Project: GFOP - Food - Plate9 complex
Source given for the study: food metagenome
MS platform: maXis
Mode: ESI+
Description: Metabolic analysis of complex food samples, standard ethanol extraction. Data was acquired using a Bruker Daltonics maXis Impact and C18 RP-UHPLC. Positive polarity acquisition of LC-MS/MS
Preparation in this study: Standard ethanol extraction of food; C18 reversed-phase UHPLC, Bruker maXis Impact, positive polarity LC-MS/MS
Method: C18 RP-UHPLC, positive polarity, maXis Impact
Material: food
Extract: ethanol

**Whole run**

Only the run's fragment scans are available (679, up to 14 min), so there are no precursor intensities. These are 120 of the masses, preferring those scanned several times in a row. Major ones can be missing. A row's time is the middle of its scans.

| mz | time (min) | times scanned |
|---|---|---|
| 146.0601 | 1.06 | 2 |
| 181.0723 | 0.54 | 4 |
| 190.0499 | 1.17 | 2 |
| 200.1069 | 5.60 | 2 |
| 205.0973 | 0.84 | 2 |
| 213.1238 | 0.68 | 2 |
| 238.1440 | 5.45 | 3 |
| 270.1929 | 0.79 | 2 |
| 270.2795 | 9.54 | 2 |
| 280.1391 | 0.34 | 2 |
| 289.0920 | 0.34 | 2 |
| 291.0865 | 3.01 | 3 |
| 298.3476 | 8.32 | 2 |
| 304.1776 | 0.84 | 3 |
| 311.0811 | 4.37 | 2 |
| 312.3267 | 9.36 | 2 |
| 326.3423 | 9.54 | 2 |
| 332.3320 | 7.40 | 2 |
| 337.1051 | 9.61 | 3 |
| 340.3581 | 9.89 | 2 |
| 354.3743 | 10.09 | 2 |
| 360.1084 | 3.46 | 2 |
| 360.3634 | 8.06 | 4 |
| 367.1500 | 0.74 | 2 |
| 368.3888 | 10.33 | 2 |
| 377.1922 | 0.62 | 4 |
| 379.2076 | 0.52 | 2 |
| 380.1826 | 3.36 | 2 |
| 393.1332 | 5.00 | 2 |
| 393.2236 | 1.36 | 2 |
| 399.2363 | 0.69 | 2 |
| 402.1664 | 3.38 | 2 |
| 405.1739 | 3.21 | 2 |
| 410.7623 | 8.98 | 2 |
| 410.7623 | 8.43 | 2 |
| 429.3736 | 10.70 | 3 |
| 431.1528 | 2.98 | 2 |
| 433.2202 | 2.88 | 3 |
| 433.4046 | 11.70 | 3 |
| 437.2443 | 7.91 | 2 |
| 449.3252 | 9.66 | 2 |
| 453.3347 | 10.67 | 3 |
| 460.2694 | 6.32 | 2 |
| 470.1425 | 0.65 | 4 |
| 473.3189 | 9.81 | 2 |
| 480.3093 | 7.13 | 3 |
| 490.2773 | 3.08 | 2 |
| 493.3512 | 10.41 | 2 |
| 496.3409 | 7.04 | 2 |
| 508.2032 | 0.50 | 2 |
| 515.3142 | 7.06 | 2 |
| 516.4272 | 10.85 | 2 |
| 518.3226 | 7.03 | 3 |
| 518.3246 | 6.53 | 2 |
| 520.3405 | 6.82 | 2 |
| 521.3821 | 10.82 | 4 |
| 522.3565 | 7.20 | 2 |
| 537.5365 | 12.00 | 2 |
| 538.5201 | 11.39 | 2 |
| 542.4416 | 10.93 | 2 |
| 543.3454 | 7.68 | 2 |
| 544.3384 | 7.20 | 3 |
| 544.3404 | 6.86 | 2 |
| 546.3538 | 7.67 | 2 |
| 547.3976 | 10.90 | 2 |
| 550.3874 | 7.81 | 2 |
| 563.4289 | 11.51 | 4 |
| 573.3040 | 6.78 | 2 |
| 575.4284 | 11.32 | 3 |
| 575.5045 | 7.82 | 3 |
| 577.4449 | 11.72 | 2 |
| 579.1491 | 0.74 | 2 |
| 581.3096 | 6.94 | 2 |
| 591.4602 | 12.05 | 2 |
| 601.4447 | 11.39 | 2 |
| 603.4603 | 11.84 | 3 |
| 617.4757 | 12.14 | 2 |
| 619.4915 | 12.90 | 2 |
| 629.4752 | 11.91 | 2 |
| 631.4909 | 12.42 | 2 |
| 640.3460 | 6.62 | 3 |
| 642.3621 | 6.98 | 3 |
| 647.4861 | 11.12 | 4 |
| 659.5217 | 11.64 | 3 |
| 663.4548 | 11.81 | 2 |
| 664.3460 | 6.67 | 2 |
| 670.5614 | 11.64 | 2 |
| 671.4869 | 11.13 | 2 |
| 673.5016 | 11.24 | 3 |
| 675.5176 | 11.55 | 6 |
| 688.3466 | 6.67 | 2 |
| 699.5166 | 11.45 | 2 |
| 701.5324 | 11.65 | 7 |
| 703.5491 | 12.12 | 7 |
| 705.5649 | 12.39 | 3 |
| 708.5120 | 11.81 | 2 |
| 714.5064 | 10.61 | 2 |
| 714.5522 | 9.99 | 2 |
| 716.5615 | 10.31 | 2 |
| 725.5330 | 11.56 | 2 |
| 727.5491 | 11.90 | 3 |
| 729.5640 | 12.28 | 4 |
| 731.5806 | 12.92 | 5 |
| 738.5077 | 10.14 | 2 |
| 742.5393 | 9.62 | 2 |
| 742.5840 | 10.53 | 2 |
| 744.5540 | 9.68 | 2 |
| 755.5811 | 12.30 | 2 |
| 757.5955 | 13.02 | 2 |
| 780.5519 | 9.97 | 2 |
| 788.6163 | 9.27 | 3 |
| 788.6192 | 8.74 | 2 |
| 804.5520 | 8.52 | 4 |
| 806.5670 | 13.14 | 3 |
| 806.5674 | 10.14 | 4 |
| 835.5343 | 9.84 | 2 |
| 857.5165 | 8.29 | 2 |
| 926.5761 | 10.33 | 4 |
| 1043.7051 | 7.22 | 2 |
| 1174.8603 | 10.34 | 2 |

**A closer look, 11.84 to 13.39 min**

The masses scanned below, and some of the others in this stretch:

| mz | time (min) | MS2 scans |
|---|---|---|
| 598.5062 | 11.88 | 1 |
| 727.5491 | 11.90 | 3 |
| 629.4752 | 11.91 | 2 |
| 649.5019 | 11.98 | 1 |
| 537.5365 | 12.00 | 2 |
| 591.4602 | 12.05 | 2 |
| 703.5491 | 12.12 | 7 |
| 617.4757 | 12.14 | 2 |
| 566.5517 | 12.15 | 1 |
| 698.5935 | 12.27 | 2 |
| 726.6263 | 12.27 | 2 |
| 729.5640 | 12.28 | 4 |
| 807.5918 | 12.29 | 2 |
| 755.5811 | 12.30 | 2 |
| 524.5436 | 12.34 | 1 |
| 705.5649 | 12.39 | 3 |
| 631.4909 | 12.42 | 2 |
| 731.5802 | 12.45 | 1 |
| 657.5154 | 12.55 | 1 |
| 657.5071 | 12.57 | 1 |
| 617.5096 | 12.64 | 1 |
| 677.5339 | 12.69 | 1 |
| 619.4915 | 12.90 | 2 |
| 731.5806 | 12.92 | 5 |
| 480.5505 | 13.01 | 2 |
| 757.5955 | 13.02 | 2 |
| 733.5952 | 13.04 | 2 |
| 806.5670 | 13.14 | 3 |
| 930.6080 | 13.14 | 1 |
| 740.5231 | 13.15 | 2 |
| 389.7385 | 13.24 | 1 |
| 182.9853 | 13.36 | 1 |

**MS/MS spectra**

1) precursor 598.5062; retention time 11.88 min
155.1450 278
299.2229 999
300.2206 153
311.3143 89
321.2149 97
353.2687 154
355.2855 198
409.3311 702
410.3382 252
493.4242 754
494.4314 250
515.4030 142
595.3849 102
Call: Best ion formula, uncertain: C35H68NO6+.
Peak assignments: 299.2229 C17H31O4+; 353.2687 C21H37O4+; 355.2855 C21H39O4+; 409.3311 C25H45O4+

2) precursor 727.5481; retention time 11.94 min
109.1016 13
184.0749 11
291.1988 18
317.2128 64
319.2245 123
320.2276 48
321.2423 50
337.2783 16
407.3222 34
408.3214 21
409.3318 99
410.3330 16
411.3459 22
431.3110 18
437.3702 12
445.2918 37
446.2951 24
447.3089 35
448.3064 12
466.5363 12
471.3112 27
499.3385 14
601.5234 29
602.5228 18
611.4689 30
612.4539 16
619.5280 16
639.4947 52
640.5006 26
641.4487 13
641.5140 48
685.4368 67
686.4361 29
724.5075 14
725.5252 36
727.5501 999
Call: Best ion formula, uncertain: C43H76NaO7+.
Peak assignments: 109.1016 C8H13+; 317.2128 C20H29O3+; 319.2245 C18H32NaO3+; 321.2423 C20H33O3+; 409.3318 C25H45O4+; 411.3459 C23H48NaO4+; 445.2918 C25H42NaO5+; 447.3089 C25H44NaO5+; 471.3112 C27H44NaO5+; 619.5280 C37H72NaO5+; 727.5501 precursor

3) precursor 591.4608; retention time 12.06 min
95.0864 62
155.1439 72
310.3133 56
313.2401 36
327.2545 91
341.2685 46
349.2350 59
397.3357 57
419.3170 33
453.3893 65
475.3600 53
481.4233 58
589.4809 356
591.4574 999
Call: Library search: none. Formula: undetermined. Fragments with one fitting formula: 155.1439 C10H19O+, 95.0864 C7H11+.

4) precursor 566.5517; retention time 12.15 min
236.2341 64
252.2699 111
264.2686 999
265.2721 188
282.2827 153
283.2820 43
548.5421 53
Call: Tentatively the lipid Cer 36:1;O2 (C36H71NO3, [M+H]+). (p = 0.67).
Peak assignments: 252.2699 C17H34N+; 264.2686 C18H34N+; 548.5421 C36H70NO2+ (loss of H2O)

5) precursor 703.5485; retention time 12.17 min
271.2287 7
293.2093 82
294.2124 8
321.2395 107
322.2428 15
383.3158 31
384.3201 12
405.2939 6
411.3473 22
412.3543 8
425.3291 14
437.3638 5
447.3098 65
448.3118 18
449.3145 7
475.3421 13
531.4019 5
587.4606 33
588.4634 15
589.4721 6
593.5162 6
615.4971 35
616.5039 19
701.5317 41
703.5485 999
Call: Best ion formula, uncertain: C41H76NaO7+.
Peak assignments: 293.2093 C16H30NaO3+; 321.2395 C18H34NaO3+; 437.3638 C27H49O4+; 447.3098 C25H44NaO5+; 475.3421 C27H48NaO5+; 531.4019 C31H56NaO5+; 593.5162 C37H69O5+; 615.4971 C37H68NaO5+ (loss of C4H8O2); 703.5485 precursor

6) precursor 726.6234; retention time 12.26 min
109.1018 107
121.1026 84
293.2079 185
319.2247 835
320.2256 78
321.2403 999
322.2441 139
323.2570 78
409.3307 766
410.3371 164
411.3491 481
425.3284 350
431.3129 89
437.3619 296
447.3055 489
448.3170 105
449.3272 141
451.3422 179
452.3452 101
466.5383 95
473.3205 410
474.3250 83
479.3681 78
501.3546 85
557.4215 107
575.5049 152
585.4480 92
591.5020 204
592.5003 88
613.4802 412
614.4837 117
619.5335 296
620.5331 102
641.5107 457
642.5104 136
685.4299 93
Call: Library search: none. Formula: undetermined. Fragments with one fitting formula: 109.1018 C8H13+.

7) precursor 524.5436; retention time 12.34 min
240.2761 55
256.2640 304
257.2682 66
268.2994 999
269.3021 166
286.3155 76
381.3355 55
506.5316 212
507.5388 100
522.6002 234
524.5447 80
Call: Ion C34H70NO2+, likely [M+H]+ of C34H69NO2; structure open.

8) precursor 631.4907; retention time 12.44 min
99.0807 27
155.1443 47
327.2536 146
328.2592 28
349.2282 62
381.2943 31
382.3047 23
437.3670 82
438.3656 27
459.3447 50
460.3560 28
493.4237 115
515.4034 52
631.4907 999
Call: Best ion formula, uncertain: C37H68NaO6+.
Peak assignments: 99.0807 C6H11O+; 155.1443 C10H19O+; 327.2536 C19H35O4+; 459.3447 C27H48NaO4+; 493.4237 C29H58NaO4+; 631.4907 precursor

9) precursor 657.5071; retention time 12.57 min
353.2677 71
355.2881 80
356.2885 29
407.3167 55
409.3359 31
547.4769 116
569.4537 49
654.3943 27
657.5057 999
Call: The ion is C39H70NaO6+. A better scan would help confirm this.

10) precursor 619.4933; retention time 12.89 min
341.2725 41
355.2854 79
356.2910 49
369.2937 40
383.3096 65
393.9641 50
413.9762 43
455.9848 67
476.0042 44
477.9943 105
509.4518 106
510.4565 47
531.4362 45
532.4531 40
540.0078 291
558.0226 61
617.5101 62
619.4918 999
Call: The ion is C36H68NaO6+. A better scan would help confirm this.

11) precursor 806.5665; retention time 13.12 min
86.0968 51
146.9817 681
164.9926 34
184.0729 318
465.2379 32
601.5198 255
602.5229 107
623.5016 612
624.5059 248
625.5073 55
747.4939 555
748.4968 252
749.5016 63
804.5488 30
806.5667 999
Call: Best ion formula, uncertain: C44H82NNaO8P+. (p = 0.74). Likely class: Glycerophospholipids.
Peak assignments: 86.0968 C5H12N+; 146.9817 C2H5NaO4P+; 164.9926 C2H7NaO5P+; 465.2379 C23H39NaO6P+; 747.4939 C41H73NaO8P+ (loss of C3H9N); 806.5667 precursor

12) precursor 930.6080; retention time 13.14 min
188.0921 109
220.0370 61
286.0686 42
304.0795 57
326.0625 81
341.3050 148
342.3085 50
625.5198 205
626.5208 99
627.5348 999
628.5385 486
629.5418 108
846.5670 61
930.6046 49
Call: Ion C49H89NO13P+, likely [M+H]+ of C49H88NO13P; structure open. (p = 0.88). Likely class: Glycerophospholipids.
Peak assignments: 188.0921 C8H14NO4+; 220.0370 C7H11NO5P+; 286.0686 C8H17NO8P+; 304.0795 C8H19NO9P+; 341.3050 C21H41O3+; 627.5348 C41H71O4+; 846.5670 C48H81NO9P+; 930.6046 precursor

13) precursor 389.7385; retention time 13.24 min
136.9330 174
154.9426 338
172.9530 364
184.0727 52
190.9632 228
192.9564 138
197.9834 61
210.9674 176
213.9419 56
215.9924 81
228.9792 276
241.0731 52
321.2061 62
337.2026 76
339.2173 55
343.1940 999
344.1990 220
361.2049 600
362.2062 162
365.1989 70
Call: Reads as inorganic or metal-containing ion. A better scan would help confirm this. (p = 0.77)

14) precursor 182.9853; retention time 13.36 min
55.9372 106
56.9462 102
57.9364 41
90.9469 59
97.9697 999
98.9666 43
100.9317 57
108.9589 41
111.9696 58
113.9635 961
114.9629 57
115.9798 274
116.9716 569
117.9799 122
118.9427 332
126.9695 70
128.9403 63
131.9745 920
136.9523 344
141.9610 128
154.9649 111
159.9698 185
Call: Reads as inorganic or metal-containing ion. (p = 0.80)

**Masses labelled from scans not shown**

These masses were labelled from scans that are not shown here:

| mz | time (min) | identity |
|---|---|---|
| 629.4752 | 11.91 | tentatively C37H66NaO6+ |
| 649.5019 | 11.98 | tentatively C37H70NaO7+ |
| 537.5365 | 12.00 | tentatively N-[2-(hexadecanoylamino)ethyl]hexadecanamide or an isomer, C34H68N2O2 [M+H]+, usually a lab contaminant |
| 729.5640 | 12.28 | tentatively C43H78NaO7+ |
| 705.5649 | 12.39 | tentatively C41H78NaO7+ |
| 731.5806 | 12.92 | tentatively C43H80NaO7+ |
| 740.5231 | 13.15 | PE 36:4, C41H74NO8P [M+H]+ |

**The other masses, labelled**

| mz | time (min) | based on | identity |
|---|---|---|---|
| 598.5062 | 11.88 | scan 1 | tentatively C35H68NO6+ |
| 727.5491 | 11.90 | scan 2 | tentatively C43H76NaO7+ |
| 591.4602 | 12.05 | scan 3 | unlabelled |
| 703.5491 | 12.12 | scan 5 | tentatively C41H76NaO7+ |
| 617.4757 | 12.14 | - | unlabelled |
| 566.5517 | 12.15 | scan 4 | tentatively Cer 36:1;O2, C36H71NO3 [M+H]+ |
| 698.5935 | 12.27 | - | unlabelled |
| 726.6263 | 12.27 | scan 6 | unlabelled |
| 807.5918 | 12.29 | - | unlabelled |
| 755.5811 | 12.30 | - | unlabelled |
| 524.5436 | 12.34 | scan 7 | probably C34H69NO2 [M+H]+ |
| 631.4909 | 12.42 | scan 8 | tentatively C37H68NaO6+ |
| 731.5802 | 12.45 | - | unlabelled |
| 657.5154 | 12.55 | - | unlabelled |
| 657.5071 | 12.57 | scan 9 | probably C39H70NaO6+ |
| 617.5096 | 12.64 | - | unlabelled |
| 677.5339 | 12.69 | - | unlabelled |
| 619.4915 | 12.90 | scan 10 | probably C36H68NaO6+ |
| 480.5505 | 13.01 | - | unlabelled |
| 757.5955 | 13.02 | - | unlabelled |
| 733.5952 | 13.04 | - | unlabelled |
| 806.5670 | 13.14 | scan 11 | tentatively C44H82NNaO8P+ |
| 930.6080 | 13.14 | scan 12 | probably C49H88NO13P [M+H]+ |
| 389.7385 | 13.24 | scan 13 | probably an inorganic or metal-containing ion |
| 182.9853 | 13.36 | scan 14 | probably an inorganic or metal-containing ion |